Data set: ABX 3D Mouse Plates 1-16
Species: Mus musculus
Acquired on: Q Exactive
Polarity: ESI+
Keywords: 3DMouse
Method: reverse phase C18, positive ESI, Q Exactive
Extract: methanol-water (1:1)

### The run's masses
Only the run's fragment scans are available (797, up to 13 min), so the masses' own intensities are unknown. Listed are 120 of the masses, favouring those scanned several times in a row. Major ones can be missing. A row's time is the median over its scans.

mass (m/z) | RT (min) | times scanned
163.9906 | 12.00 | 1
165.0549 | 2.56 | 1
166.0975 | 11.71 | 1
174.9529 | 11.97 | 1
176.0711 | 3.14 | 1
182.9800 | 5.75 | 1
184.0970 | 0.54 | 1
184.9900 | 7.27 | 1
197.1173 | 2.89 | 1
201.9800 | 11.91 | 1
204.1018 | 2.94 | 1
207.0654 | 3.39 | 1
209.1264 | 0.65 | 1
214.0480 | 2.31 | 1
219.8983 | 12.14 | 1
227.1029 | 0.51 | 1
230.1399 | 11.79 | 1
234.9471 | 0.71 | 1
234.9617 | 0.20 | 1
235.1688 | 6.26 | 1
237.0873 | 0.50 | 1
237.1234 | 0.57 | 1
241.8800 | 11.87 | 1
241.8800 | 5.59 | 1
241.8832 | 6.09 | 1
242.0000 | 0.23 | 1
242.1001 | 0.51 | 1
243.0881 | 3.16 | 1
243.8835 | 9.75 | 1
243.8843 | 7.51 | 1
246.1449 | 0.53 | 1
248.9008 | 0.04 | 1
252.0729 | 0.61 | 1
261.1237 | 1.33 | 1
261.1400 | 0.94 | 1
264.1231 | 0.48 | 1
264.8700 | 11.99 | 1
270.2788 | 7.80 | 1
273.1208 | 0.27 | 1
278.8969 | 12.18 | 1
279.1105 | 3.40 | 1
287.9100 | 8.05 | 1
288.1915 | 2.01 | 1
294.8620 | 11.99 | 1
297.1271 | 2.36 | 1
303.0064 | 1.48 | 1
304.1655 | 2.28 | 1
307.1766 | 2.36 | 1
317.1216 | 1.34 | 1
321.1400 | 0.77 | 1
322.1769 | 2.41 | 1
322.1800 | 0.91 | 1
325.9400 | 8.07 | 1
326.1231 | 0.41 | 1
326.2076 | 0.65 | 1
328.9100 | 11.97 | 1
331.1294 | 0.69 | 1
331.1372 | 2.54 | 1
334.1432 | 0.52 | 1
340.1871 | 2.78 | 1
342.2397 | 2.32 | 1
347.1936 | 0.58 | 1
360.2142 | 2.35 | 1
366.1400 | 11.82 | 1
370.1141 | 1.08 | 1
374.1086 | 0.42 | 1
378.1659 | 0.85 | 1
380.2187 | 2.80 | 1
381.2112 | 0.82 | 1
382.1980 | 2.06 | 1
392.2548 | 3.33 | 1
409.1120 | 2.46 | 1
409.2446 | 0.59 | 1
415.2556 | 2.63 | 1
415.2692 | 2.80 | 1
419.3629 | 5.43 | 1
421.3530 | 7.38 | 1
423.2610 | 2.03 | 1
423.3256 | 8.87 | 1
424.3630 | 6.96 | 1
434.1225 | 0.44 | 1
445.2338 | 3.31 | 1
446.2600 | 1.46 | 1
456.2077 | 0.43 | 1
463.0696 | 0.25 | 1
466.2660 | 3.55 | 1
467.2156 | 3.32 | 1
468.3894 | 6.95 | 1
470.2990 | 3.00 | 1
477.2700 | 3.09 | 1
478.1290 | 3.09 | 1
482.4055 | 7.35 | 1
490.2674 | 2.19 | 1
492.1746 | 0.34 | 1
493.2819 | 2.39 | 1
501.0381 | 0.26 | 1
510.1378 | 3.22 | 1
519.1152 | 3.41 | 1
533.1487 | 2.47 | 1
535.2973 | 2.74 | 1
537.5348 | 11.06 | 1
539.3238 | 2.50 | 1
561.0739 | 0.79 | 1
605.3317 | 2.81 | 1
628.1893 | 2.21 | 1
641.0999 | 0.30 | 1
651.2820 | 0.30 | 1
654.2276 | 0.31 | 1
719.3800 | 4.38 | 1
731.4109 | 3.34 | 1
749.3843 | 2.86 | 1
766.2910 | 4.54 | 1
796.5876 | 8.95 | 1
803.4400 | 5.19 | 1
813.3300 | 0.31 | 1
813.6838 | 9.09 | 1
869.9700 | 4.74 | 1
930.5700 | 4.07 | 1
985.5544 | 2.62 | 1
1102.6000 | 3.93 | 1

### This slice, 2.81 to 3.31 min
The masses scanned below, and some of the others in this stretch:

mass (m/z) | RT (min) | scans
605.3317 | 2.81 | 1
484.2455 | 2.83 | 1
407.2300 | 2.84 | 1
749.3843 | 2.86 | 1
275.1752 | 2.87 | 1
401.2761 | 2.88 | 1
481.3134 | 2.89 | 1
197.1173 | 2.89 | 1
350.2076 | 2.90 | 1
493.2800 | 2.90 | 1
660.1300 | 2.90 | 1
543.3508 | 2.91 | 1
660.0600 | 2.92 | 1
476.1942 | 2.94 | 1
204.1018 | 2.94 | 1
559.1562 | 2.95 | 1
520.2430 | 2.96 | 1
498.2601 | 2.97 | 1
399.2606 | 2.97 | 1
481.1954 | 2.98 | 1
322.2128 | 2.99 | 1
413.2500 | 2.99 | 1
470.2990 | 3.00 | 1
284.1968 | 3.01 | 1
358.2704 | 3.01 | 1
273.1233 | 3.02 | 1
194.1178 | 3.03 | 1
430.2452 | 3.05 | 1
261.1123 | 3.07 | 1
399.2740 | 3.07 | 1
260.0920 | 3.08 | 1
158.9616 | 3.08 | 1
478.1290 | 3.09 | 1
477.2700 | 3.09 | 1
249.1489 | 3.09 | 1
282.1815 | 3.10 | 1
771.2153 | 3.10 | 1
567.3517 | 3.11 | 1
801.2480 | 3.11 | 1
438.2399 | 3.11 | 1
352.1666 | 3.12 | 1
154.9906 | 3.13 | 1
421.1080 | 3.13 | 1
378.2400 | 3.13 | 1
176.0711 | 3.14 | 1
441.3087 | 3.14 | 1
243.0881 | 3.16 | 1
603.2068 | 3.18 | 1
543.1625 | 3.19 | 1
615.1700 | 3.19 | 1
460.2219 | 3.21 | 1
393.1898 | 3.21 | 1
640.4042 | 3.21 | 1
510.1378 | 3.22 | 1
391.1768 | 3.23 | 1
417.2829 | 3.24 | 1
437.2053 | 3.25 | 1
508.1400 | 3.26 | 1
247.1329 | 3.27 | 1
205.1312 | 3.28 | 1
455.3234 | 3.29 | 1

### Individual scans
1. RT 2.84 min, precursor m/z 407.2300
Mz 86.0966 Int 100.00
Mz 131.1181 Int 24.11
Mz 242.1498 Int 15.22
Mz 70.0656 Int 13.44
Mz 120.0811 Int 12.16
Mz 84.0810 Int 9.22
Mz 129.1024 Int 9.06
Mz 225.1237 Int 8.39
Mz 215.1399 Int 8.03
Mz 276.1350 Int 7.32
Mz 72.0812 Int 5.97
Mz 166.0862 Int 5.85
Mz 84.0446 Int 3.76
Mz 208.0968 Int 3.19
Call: Tentatively Leu-Gln-Phe, CC(C)CC(N)C(=O)NC(CCC(N)=O)C(=O)NC(Cc1ccccc1)C(=O)O or a related isomer (C20H30N4O5, [M+H]+). Likely class: Polypeptides.
Fragment ions:
  m/z 70.0656 C4H8N+
  m/z 72.0812 C4H10N+
  m/z 84.0810 C5H10N+
  m/z 86.0966 C5H12N+
  m/z 120.0811 C8H10N+
  m/z 129.1024 C6H13N2O+
  m/z 131.1181 C6H15N2O+
  m/z 166.0862 C9H12NO2+
  m/z 215.1399 C10H19N2O3+
  m/z 225.1237 C11H17N2O3+
  m/z 242.1498 C11H20N3O3+
  m/z 276.1350 C14H18N3O3+

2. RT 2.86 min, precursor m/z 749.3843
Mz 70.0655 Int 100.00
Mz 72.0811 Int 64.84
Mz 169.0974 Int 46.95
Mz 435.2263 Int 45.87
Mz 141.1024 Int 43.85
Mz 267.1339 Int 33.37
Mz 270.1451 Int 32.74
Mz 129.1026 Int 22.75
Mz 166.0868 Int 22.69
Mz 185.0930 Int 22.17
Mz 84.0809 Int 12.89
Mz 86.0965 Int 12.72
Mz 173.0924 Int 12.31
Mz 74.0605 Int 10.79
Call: C34H53N8O11+; most likely C34H52N8O11 as [M+H]+. No structure assigned. Likely class: Polypeptides.
Fragment ions:
  m/z 70.0655 C4H8N+
  m/z 72.0811 C4H10N+
  m/z 74.0605 C3H8NO+
  m/z 84.0809 C5H10N+
  m/z 86.0965 C5H12N+
  m/z 129.1026 C6H13N2O+
  m/z 141.1024 C7H13N2O+
  m/z 166.0868 C9H12NO2+
  m/z 169.0974 C8H13N2O2+
  m/z 173.0924 C7H13N2O3+
  m/z 185.0930 C8H13N2O3+
  m/z 267.1339 C13H19N2O4+
  m/z 270.1451 C12H20N3O4+

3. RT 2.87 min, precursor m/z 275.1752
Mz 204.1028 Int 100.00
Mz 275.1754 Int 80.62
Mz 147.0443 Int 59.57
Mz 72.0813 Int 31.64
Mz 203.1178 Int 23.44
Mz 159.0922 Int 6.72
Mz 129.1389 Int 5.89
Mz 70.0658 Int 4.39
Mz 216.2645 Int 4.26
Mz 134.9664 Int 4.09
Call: Likely O=C(C=Cc1ccc(O)cc1)NCCCN1CCCC1 (C16H22N2O2, [M+H]+).
Fragment ions:
  m/z 70.0658 C4H8N+ pyrrolinium (proline/pyrrolidine immonium)
  m/z 72.0813 C4H10N+ from *N1CCCC1
  m/z 129.1389 C7H17N2+ from *NCCCN1CCCC1
  m/z 147.0443 C9H7O2+ coumaroyl acylium
  m/z 159.0922 C10H11N2+
  m/z 203.1178 C12H15N2O+ (C4H8O lost)
  m/z 204.1028 C12H14NO2+ from *CCCNC(=O)C=Cc1ccc(O)cc1
  m/z 275.1754 C16H23N2O2+ precursor
Chance of each structure for C16H22N2O2 [M+H]+:
  O=C(C=Cc1ccc(O)cc1)NCCCN1CCCC1, p=0.73
  none of these, p=0.27

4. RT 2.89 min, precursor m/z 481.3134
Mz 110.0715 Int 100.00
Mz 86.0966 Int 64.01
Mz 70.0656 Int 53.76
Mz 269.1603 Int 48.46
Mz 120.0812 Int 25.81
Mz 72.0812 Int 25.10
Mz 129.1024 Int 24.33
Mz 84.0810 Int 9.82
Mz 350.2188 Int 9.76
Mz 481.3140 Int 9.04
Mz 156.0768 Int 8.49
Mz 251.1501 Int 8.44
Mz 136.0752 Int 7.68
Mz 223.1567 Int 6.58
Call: C23H41N6O5+; most likely C23H40N6O5 as [M+H]+. No structure assigned.
Fragment ions:
  m/z 70.0656 C4H8N+
  m/z 72.0812 C4H10N+
  m/z 84.0810 C5H10N+
  m/z 86.0966 C5H12N+
  m/z 110.0715 C5H8N3+
  m/z 120.0812 C8H10N+
  m/z 129.1024 C6H13N2O+
  m/z 136.0752 C8H10NO+
  m/z 156.0768 C6H10N3O2+
  m/z 251.1501 C12H19N4O2+
  m/z 269.1603 C12H21N4O3+
  m/z 350.2188 C17H28N5O3+
  m/z 481.3140 C23H41N6O5+ precursor

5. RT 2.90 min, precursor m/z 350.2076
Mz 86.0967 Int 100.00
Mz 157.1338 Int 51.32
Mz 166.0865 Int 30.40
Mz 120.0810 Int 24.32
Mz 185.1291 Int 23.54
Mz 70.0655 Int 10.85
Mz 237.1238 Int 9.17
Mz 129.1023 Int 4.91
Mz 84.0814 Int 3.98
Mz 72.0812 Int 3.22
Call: [M+H]+ of C18H27N3O4; probably Ile-Ala-Phe, CCC(C)C(N)C(=O)NC(C)C(=O)NC(Cc1ccccc1)C(=O)O or a near isomer. Likely class: Polypeptides.
Fragment ions:
  m/z 70.0655 C4H8N+
  m/z 86.0967 C5H12N+
  m/z 120.0810 C8H10N+
  m/z 129.1023 C6H13N2O+
  m/z 157.1338 C8H17N2O+
  m/z 166.0865 C9H12NO2+
  m/z 185.1291 C9H17N2O2+
  m/z 237.1238 C12H17N2O3+

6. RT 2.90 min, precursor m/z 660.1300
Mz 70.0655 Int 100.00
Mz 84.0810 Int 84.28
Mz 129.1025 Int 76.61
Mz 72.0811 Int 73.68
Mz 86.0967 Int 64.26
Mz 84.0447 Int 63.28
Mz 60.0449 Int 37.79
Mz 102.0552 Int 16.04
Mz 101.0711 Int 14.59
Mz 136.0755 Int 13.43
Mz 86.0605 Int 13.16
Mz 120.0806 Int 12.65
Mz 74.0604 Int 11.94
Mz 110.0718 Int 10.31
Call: Low-mass fragments fit 129.1025 C6H13N2O+, 120.0806 C8H10N+, 102.0552 C4H8NO2+, 101.0711 C4H9N2O+, 86.0967 C5H12N+, 86.0605 C4H8NO+, 84.0810 C5H10N+, 84.0447 C4H6NO+, 74.0604 C3H8NO+, 72.0811 C4H10N+, 70.0655 C4H8N+, 60.0449 C2H6NO+. Often a marker: 86.0967 (leucine or isoleucine immonium), 84.0810 (lysine or pipecolate immonium), 84.0447 (glutamate or glutamine fragment); isomers are possible.

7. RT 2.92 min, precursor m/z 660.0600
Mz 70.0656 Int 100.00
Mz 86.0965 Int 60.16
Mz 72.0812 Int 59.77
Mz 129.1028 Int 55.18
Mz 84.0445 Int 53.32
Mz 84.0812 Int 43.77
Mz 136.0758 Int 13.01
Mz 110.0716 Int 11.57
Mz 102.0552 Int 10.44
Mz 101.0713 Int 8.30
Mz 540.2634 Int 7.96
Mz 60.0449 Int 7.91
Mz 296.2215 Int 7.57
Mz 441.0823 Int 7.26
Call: Low-mass fragments fit 136.0758 C8H10NO+, 129.1028 C6H13N2O+, 102.0552 C4H8NO2+, 101.0713 C4H9N2O+, 86.0965 C5H12N+, 84.0812 C5H10N+, 84.0445 C4H6NO+, 72.0812 C4H10N+, 70.0656 C4H8N+, 60.0449 C2H6NO+. Often a marker: 86.0965 (leucine or isoleucine immonium), 84.0812 (lysine or pipecolate immonium), 84.0445 (glutamate or glutamine fragment); isomers are possible.

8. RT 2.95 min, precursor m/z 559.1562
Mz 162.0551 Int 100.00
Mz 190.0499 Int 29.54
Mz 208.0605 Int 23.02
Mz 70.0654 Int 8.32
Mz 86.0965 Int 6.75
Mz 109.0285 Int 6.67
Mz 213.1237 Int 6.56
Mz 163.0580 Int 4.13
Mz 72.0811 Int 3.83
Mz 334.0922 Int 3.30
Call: Formula candidates: C26H27N2O12+ 0.24. Low-mass fragments fit 109.0285 C6H5O2+, 86.0965 C5H12N+, 70.0654 C4H8N+.

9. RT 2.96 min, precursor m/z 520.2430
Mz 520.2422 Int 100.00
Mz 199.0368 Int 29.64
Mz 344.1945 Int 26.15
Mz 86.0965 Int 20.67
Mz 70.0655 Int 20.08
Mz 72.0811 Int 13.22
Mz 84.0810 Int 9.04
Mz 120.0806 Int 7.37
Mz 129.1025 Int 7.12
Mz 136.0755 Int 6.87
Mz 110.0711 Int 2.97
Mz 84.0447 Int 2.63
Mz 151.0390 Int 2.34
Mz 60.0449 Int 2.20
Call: C27H35N3NaO6+; most likely C27H35N3O6 as [M+Na]+. No structure assigned.
Fragment ions:
  m/z 60.0449 C2H6NO+
  m/z 70.0655 C4H8N+
  m/z 72.0811 C4H10N+
  m/z 84.0447 C4H6NO+
  m/z 84.0810 C5H10N+
  m/z 86.0965 C5H12N+
  m/z 110.0711 C5H8N3+
  m/z 120.0806 C8H10N+
  m/z 129.1025 C6H13N2O+
  m/z 136.0755 C8H10NO+
  m/z 151.0390 C8H7O3+
  m/z 199.0368 C10H8NaO3+
  m/z 344.1945 C17H27N3NaO3+
  m/z 520.2422 C27H35N3NaO6+ precursor
Chance of each structure for C27H35N3O6 [M+Na]+:
  COc1cc(C=CC(=O)NCCCN(CCCCN)C(=O)C=Cc2ccc(O)c(OC)c2)ccc1O, p=0.07
  COc1cc(C=CC(=O)NCCCCN(CCCN)C(=O)C=Cc2ccc(O)c(OC)c2)ccc1O, p=0.04
  Di-feruloyl-spermidine, COc1cc(C=CC(=O)NCCCCNCCCNC(=O)C=Cc2ccc(O)c(OC)c2)ccc1O, p=0.04
  none of these, p=0.85

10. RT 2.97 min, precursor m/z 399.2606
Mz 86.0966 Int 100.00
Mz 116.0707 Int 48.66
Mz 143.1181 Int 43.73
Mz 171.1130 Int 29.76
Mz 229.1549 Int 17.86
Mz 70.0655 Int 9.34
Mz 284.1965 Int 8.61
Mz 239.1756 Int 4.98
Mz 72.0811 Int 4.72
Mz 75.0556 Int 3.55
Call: Tentatively Ile-Gly-Leu-Pro, CCC(C)C(N)C(=O)NCC(=O)NC(CC(C)C)C(=O)N1CCCC1C(=O)O or a related isomer (C19H34N4O5, [M+H]+).
Fragment ions:
  m/z 70.0655 C4H8N+
  m/z 72.0811 C4H10N+
  m/z 86.0966 C5H12N+
  m/z 116.0707 C5H10NO2+
  m/z 143.1181 C7H15N2O+
  m/z 171.1130 C8H15N2O2+
  m/z 229.1549 C11H21N2O3+
  m/z 239.1756 C13H23N2O2+
  m/z 284.1965 C14H26N3O3+

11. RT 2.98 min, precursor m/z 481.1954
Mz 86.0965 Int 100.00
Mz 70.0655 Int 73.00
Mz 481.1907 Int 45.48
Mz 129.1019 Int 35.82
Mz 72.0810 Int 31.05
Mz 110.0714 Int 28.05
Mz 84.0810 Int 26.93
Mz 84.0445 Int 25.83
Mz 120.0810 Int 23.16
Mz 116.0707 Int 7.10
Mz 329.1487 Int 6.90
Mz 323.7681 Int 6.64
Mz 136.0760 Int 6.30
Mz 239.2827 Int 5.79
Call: Low-mass fragments fit 136.0760 C8H10NO+, 120.0810 C8H10N+, 116.0707 C5H10NO2+, 110.0714 C5H8N3+, 86.0965 C5H12N+, 84.0810 C5H10N+, 84.0445 C4H6NO+, 72.0810 C4H10N+, 70.0655 C4H8N+. Often a marker: 120.0810 (phenylalanine immonium), 110.0714 (histidine immonium), 86.0965 (leucine or isoleucine immonium); isomers are possible.

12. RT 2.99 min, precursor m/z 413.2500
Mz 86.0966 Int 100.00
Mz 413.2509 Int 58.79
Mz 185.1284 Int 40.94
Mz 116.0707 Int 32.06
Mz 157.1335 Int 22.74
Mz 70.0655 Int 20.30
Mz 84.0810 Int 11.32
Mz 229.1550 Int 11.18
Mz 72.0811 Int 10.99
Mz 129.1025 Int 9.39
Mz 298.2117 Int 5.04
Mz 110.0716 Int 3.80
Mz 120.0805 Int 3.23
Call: Formula candidates: C17H37N2O9+ 0.19. Low-mass fragments fit 129.1025 C6H13N2O+, 116.0707 C5H10NO2+, 86.0966 C5H12N+, 84.0810 C5H10N+, 72.0811 C4H10N+, 70.0655 C4H8N+. Often a marker: 86.0966 (leucine or isoleucine immonium), 70.0655 (proline immonium); isomers are possible.

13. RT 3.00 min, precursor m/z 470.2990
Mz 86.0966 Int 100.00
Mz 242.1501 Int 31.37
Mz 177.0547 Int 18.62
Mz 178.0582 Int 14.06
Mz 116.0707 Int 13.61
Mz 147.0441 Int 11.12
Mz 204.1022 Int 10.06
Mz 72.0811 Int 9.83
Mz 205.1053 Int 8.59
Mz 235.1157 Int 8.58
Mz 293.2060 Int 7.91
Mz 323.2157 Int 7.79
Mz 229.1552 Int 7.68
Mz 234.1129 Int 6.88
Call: C22H40N5O6+; most likely C22H39N5O6 as [M+H]+. No structure assigned.
Fragment ions:
  m/z 72.0811 C4H10N+
  m/z 86.0966 C5H12N+
  m/z 116.0707 C5H10NO2+
  m/z 147.0441 C9H7O2+
  m/z 177.0547 C10H9O3+
  m/z 204.1022 C12H14NO2+
  m/z 229.1552 C11H21N2O3+
  m/z 234.1129 C13H16NO3+
  m/z 242.1501 C11H20N3O3+

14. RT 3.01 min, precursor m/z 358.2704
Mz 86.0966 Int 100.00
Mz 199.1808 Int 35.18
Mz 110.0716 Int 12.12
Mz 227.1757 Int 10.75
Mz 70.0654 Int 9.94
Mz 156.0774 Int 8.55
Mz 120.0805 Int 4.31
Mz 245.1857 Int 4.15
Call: C18H36N3O4+; most likely C18H35N3O4 as [M+H]+. No structure assigned.
Fragment ions:
  m/z 70.0654 C4H8N+
  m/z 86.0966 C5H12N+
  m/z 110.0716 C5H8N3+
  m/z 120.0805 C8H10N+
  m/z 156.0774 C6H10N3O2+
  m/z 199.1808 C11H23N2O+
  m/z 227.1757 C12H23N2O2+
  m/z 245.1857 C12H25N2O3+
Chance of each structure for C18H35N3O4 [M+H]+:
  Leu-leu-leu, CC(C)CC(N)C(=O)NC(CC(C)C)C(=O)NC(CC(C)C)C(=O)O, p=0.15
  Ile-Ile-Ile, CCC(C)C(N)C(=O)NC(C(=O)NC(C(=O)O)C(C)CC)C(C)CC, p=0.04
  none of these, p=0.81

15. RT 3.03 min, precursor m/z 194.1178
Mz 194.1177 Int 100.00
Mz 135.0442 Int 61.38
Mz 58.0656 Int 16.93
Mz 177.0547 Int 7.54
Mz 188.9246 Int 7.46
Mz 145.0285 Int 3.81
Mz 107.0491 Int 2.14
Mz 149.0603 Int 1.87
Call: [M]+ of C11H16NO2; best candidate, uncertain: (4-carboxyphenyl)methyl-trimethylazanium, C[N+](C)(C)Cc1ccc(C(=O)O)cc1. This scan alone may not settle the call.
Fragment ions:
  m/z 58.0656 C3H8N+
  m/z 135.0442 C8H7O2+ (C3H9N lost)
  m/z 194.1177 C11H16NO2+ precursor
Chance of each structure for C11H16NO2 [M]+:
  (4-carboxyphenyl)methyl-trimethylazanium, C[N+](C)(C)Cc1ccc(C(=O)O)cc1, p=0.62
  (3-carboxyphenyl)methyl-trimethylazanium, C[N+](C)(C)Cc1cccc(C(=O)O)c1, p=0.03
  none of these, p=0.35

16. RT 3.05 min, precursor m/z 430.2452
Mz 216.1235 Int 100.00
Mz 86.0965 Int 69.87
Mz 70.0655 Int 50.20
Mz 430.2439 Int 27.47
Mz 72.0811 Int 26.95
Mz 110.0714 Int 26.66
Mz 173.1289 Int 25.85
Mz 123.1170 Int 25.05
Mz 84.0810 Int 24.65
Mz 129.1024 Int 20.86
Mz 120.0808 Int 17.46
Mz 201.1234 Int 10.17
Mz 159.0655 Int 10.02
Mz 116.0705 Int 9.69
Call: Tentative composition C21H36NO8+.
Fragment ions:
  m/z 70.0655 C4H8N+
  m/z 72.0811 C4H10N+
  m/z 84.0810 C5H10N+
  m/z 86.0965 C5H12N+
  m/z 116.0705 C5H10NO2+
  m/z 120.0808 C8H10N+
  m/z 123.1170 C9H15+
  m/z 159.0655 C7H11O4+
  m/z 216.1235 C10H18NO4+
  m/z 430.2439 C21H36NO8+ precursor
Chance of each structure for C21H35NO8 [M+H]+:
  CC1(C)CC(OC(=O)CCCC(=O)O)CC(C)(C)N1CCOC(=O)CCCC(=O)O (in silico), p=0.14
  none of these, p=0.86

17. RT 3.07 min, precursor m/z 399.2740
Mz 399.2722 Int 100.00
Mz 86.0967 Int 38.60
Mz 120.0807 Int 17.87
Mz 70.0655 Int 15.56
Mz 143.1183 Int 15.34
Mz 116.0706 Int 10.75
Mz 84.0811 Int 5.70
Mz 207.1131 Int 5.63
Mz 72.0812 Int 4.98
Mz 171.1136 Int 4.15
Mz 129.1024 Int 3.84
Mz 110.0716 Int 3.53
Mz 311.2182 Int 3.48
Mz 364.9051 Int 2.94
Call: Low-mass fragments fit 143.1183 C7H15N2O+, 129.1024 C6H13N2O+, 120.0807 C8H10N+, 116.0706 C5H10NO2+, 86.0967 C5H12N+, 84.0811 C5H10N+, 72.0812 C4H10N+, 70.0655 C4H8N+. Often a marker: 120.0807 (phenylalanine immonium), 86.0967 (leucine or isoleucine immonium), 70.0655 (proline immonium); isomers are possible.

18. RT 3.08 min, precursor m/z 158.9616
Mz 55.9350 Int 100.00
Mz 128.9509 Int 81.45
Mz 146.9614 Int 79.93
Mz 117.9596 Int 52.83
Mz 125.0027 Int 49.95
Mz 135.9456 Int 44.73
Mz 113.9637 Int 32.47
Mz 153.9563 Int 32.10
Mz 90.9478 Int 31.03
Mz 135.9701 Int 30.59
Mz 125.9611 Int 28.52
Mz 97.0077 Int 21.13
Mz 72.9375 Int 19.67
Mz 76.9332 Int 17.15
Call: Reads as salt cluster ion.

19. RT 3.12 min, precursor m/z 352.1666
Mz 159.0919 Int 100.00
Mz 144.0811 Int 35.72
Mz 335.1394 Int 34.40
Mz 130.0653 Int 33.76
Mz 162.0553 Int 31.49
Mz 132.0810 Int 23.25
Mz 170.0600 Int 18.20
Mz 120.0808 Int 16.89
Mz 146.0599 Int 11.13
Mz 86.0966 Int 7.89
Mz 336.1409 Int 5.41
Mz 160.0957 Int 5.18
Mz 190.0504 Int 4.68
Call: Neutral formula C20H21N3O3 ([M+H]+); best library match Trp-Phe, SMILES NC(Cc1c[nH]c2ccccc12)C(=O)NC(Cc1ccccc1)C(=O)O. Class: Organic acids and derivatives > Carboxylic acids and derivatives.
Fragment ions:
  m/z 120.0808 C8H10N+ phenylalanine immonium
  m/z 130.0653 C9H8N+ indolylmethyl (quinolinium)
  m/z 132.0810 C9H10N+ from *Cc1c[nH]c2ccccc12
  m/z 144.0811 C10H10N+
  m/z 146.0599 C9H8NO+
  m/z 159.0919 C10H11N2+ tryptophan immonium
  m/z 170.0600 C11H8NO+
  m/z 335.1394 C20H19N2O3+ (NH3 lost)

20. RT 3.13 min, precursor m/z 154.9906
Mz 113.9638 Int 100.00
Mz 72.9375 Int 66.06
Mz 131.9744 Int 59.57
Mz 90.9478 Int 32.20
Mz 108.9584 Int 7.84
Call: Reads as inorganic or metal-containing ion.

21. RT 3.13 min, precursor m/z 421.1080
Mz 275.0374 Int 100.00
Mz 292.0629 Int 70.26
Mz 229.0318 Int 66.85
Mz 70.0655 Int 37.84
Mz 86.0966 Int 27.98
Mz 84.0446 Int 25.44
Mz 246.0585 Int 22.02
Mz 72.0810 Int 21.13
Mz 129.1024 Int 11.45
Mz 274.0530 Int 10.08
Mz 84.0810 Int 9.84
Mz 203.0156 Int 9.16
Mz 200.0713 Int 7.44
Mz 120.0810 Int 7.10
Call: C19H21N2O7S+; most likely C19H20N2O7S as [M+H]+. No structure assigned. Likely class: Carboxylic acids and derivatives.
Fragment ions:
  m/z 70.0655 C4H8N+
  m/z 72.0810 C4H10N+
  m/z 84.0446 C4H6NO+
  m/z 84.0810 C5H10N+
  m/z 86.0966 C5H12N+
  m/z 120.0810 C8H10N+
  m/z 129.1024 C6H13N2O+
  m/z 200.0713 C12H10NO2+
  m/z 203.0156 C11H7O2S+
  m/z 229.0318 C13H9O2S+
  m/z 246.0585 C13H12NO2S+
  m/z 274.0530 C14H12NO3S+
  m/z 275.0374 C14H11O4S+
  m/z 292.0629 C14H14NO4S+
Chance of each structure for C19H20N2O7S [M+H]+:
  CC1=C(SCC(NC(=O)CCC(N)C(=O)O)C(=O)O)C(=O)c2ccccc2C1=O (in silico), p=0.15
  NC(CCC(=O)SCC(N=Cc1cc(O)c2ccccc2c1O)C(=O)O)C(=O)O (in silico), p=0.03
  NC(CCC(=O)NC(CSCC1=CC(=O)c2ccccc2C1=O)C(=O)O)C(=O)O (in silico), p=0.03
  none of these, p=0.79

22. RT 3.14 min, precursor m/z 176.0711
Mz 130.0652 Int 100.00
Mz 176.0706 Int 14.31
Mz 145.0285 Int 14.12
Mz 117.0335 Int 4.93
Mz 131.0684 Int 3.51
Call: [M+H]+ of C10H9NO2; best candidate, uncertain: Indole-3-acetic acid, O=C(O)Cc1c[nH]c2ccccc12. Likely class: Indoles and derivatives.
Fragment ions:
  m/z 117.0335 C8H5O+ (C2H5NO lost)
  m/z 130.0652 C9H8N+ (CH2O2 lost)
  m/z 145.0285 C9H5O2+ (CH5N lost)
  m/z 176.0706 C10H10NO2+ precursor
Chance of each structure for C10H9NO2 [M+H]+:
  Indole-3-acetic acid, O=C(O)Cc1c[nH]c2ccccc12, p=0.61
  1H-indol-3-ylmethyl formate, O=COCc1c[nH]c2ccccc12, p=0.04
  none of these, p=0.35

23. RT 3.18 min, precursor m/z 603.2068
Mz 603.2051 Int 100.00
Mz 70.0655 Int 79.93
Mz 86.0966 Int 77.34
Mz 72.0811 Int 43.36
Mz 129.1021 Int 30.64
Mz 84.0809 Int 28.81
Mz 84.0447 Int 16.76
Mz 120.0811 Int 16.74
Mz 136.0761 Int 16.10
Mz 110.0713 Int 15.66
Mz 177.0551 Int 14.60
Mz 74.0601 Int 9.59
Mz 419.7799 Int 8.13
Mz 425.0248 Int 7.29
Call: Low-mass fragments fit 136.0761 C8H10NO+, 120.0811 C8H10N+, 110.0713 C5H8N3+, 86.0966 C5H12N+, 84.0809 C5H10N+, 84.0447 C4H6NO+, 74.0601 C3H8NO+, 72.0811 C4H10N+, 70.0655 C4H8N+. Often a marker: 136.0761 (tyrosine immonium), 120.0811 (phenylalanine immonium), 110.0713 (histidine immonium); isomers are possible.

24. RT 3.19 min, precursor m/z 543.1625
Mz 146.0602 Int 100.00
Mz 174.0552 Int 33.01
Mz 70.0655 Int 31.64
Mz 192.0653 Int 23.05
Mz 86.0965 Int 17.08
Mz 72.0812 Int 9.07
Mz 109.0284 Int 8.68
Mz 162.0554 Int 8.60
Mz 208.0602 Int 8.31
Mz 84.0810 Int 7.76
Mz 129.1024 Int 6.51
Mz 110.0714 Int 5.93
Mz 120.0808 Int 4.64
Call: Formula candidates: C26H27N2O11+ 0.08. Low-mass fragments fit 129.1024 C6H13N2O+, 110.0714 C5H8N3+, 86.0965 C5H12N+, 84.0810 C5H10N+, 72.0812 C4H10N+, 70.0655 C4H8N+. Often a marker: 86.0965 (leucine or isoleucine immonium), 70.0655 (proline immonium); isomers are possible.

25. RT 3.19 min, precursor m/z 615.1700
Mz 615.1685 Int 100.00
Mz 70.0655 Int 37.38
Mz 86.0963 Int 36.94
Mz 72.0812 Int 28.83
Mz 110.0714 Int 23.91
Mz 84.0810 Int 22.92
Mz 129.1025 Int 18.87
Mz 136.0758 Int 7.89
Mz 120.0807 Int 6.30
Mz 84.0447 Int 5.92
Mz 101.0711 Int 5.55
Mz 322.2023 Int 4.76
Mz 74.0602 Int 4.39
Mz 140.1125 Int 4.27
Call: Low-mass fragments fit 136.0758 C8H10NO+, 129.1025 C6H13N2O+, 120.0807 C8H10N+, 110.0714 C5H8N3+, 101.0711 C4H9N2O+, 86.0963 C5H12N+, 84.0810 C5H10N+, 84.0447 C4H6NO+, 74.0602 C3H8NO+, 72.0812 C4H10N+, 70.0655 C4H8N+. Often a marker: 136.0758 (tyrosine immonium), 120.0807 (phenylalanine immonium), 110.0714 (histidine immonium); isomers are possible.

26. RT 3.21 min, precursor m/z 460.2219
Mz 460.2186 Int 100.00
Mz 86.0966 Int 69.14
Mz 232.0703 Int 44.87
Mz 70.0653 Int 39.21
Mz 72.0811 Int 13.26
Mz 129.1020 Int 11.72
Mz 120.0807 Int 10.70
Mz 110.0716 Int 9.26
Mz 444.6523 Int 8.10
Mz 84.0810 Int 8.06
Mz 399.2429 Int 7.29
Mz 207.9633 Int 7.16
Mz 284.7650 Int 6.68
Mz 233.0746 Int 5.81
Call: Tentative composition C25H31N3NaO4+.
Fragment ions:
  m/z 70.0653 C4H8N+
  m/z 72.0811 C4H10N+
  m/z 84.0810 C5H10N+
  m/z 86.0966 C5H12N+
  m/z 110.0716 C5H8N3+
  m/z 120.0807 C8H10N+
  m/z 129.1020 C6H13N2O+
  m/z 232.0703 C9H11N3NaO3+
  m/z 460.2186 C25H31N3NaO4+ precursor
Chance of each structure for C25H31N3O4 [M+Na]+:
  Dicoumaroyl Spermidine, O=C(C=Cc1ccc(O)cc1)NCCCCNCCCNC(=O)C=Cc1ccc(O)cc1, p=0.14
  O=C1CC(c2ccc(O)cc2)NCCCN(C(=O)C=Cc2ccc(O)cc2)CCCCN1, p=0.13
  Lunarine, O=C1CCC23C=CC(=O)NCCCCNCCCNC(=O)C=Cc4ccc(c2c4)OC3C1, p=0.08
  none of these, p=0.65

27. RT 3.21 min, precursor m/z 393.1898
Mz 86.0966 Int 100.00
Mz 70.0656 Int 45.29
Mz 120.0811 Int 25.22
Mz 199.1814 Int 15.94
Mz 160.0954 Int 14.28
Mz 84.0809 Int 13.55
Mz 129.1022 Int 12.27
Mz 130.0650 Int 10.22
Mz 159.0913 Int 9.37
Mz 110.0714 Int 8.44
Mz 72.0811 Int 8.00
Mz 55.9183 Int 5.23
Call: Low-mass fragments fit 159.0913 C10H11N2+, 130.0650 C9H8N+, 120.0811 C8H10N+, 110.0714 C5H8N3+, 86.0966 C5H12N+, 84.0809 C5H10N+, 72.0811 C4H10N+, 70.0656 C4H8N+. Often a marker: 120.0811 (phenylalanine immonium), 86.0966 (leucine or isoleucine immonium), 70.0656 (proline immonium); isomers are possible.

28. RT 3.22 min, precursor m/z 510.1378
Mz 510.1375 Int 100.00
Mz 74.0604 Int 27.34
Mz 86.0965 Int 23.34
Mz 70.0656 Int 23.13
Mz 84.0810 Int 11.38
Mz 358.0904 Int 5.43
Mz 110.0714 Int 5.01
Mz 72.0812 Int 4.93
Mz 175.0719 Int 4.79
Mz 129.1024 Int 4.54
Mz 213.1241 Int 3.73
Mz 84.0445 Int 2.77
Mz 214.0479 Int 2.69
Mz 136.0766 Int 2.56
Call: Low-mass fragments fit 136.0766 C8H10NO+, 129.1024 C6H13N2O+, 110.0714 C5H8N3+, 86.0965 C5H12N+, 84.0810 C5H10N+, 84.0445 C4H6NO+, 74.0604 C3H8NO+, 72.0812 C4H10N+, 70.0656 C4H8N+. Often a marker: 110.0714 (histidine immonium), 86.0965 (leucine or isoleucine immonium), 84.0810 (lysine or pipecolate immonium); isomers are possible.

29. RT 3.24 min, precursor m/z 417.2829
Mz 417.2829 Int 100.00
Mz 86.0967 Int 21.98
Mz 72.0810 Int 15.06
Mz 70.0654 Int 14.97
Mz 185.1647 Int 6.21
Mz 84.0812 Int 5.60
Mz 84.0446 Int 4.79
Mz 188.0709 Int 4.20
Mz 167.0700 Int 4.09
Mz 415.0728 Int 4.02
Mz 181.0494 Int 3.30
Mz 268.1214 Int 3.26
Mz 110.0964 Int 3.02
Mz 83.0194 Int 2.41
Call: Low-mass fragments fit 110.0964 C7H12N+, 86.0967 C5H12N+, 84.0812 C5H10N+, 84.0446 C4H6NO+, 72.0810 C4H10N+, 70.0654 C4H8N+. Often a marker: 86.0967 (leucine or isoleucine immonium), 84.0812 (lysine or pipecolate immonium), 84.0446 (glutamate or glutamine fragment); isomers are possible.

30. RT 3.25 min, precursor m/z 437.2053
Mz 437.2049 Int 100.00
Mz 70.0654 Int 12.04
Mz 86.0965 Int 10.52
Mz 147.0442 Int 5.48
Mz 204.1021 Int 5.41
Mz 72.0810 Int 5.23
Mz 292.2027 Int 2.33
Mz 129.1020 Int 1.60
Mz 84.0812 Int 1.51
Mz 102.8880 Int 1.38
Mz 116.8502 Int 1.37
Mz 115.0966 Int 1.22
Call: C23H30N2NaO5+; most likely C23H30N2O5 as [M+Na]+. No structure assigned. Likely class: Phenols. This ion alone may not settle the call.
Fragment ions:
  m/z 70.0654 C4H8N+
  m/z 72.0810 C4H10N+
  m/z 84.0812 C5H10N+
  m/z 86.0965 C5H12N+
  m/z 129.1020 C6H13N2O+
  m/z 147.0442 C9H7O2+
  m/z 204.1021 C12H14NO2+
  m/z 292.2027 C19H27NNa+
  m/z 437.2049 C23H30N2NaO5+ precursor

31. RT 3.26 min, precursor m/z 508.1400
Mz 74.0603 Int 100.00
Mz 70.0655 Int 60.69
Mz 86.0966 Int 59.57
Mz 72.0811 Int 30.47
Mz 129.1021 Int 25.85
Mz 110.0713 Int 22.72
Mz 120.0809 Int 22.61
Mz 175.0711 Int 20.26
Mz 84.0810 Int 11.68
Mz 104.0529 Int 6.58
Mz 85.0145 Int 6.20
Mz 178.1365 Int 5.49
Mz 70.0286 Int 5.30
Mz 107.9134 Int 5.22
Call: Low-mass fragments fit 120.0809 C8H10N+, 110.0713 C5H8N3+, 86.0966 C5H12N+, 84.0810 C5H10N+, 74.0603 C3H8NO+, 72.0811 C4H10N+, 70.0655 C4H8N+, 70.0286 C3H4NO+. Often a marker: 120.0809 (phenylalanine immonium), 110.0713 (histidine immonium), 86.0966 (leucine or isoleucine immonium); isomers are possible.

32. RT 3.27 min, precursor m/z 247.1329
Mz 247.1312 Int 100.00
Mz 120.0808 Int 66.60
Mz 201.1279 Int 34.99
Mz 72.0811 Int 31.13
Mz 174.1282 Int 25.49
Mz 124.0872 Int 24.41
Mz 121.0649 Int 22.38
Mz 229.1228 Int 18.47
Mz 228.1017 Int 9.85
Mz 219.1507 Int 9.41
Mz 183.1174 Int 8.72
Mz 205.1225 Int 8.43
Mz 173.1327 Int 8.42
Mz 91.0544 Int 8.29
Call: Neutral losses: H2O to 229.1228, C2H2O to 205.1225, CH2O2 to 201.1279, CH2O2 + H2O to 183.1174. Low-mass fragments fit 174.1282 C12H16N+, 173.1327 C13H17+, 124.0872 C6H10N3+, 121.0649 C8H9O+, 91.0544 C7H7+, 72.0811 C4H10N+.

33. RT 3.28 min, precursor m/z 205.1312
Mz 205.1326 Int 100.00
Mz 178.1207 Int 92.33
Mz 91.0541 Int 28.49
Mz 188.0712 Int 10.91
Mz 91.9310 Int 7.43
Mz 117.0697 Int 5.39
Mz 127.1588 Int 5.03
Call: Tentative composition C10H18N2NaO+.
Fragment ions:
  m/z 91.0541 C7H7+
  m/z 117.0697 C9H9+
  m/z 178.1207 C9H17NNaO+ (HCN lost)
  m/z 205.1326 C10H18N2NaO+ precursor

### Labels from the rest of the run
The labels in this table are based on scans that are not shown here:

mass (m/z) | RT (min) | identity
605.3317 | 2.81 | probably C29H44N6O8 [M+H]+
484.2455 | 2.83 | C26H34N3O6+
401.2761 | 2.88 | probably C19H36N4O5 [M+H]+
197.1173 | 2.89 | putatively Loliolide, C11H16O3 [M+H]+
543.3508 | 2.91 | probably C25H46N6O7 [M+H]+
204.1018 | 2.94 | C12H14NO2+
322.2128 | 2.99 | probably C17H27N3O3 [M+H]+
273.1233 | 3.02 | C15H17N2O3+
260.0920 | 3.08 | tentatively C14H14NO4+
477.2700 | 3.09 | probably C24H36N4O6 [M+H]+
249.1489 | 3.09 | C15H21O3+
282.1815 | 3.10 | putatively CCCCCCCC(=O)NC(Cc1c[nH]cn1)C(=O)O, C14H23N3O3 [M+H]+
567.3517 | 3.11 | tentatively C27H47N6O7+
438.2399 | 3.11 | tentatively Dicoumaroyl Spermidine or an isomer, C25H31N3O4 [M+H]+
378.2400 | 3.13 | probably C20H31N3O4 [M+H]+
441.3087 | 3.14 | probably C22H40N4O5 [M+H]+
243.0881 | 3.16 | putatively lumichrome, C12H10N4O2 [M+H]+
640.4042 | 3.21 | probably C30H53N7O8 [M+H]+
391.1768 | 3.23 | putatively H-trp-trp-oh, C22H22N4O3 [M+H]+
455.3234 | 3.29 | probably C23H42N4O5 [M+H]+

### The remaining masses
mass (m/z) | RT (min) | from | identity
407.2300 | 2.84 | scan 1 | tentatively Leu-Gln-Phe or an isomer, C20H30N4O5 [M+H]+
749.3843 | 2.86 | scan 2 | probably C34H52N8O11 [M+H]+
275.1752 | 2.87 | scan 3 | likely O=C(C=Cc1ccc(O)cc1)NCCCN1CCCC1, C16H22N2O2 [M+H]+
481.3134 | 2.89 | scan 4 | probably C23H40N6O5 [M+H]+
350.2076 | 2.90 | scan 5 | likely Ile-Ala-Phe or an isomer, C18H27N3O4 [M+H]+
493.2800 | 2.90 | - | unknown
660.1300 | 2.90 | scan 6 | unknown
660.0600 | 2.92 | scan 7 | unknown
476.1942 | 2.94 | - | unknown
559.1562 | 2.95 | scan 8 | unknown
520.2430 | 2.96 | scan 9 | probably C27H35N3O6 [M+Na]+
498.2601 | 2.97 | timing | probably [M+H]+ of the molecule that gives 520.2430 (C27H35N3O6)
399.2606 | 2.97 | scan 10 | tentatively Ile-Gly-Leu-Pro or an isomer, C19H34N4O5 [M+H]+
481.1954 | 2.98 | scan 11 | unknown
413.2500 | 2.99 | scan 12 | unknown
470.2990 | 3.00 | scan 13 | probably C22H39N5O6 [M+H]+
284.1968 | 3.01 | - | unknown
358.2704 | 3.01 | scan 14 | probably C18H35N3O4 [M+H]+
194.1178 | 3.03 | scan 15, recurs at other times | tentatively (4-carboxyphenyl)methyl-trimethylazanium, C11H16NO2 [M]+, usually a lab contaminant (perhaps background, or a peak's tail)
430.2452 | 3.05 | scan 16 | tentatively C21H36NO8+
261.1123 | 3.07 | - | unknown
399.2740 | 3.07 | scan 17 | unknown
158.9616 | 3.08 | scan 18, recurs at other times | probably a salt cluster ion (perhaps background, or a peak's tail)
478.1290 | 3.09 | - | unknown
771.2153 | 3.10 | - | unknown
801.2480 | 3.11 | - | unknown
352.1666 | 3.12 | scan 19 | putatively Trp-Phe, C20H21N3O3 [M+H]+
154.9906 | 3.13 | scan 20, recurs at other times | probably an inorganic or metal-containing ion (perhaps background, or a peak's tail)
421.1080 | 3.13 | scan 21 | probably C19H20N2O7S [M+H]+
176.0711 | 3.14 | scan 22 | tentatively Indole-3-acetic acid, C10H9NO2 [M+H]+
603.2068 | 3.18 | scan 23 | unknown
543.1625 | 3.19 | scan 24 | unknown
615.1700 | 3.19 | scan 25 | unknown
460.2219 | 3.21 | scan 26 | tentatively C25H31N3NaO4+
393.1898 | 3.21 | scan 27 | unknown
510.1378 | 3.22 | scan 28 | unknown
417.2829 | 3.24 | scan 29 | unknown
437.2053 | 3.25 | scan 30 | probably C23H30N2O5 [M+Na]+
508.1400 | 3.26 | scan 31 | unknown
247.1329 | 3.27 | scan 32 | unknown
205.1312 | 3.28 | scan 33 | tentatively C10H18N2NaO+

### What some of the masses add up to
- At 2.96 min, 2 masses probably come from one molecule, C27H35N3O6: 520.2430 [M+Na]+ and 498.2601 [M+H]+.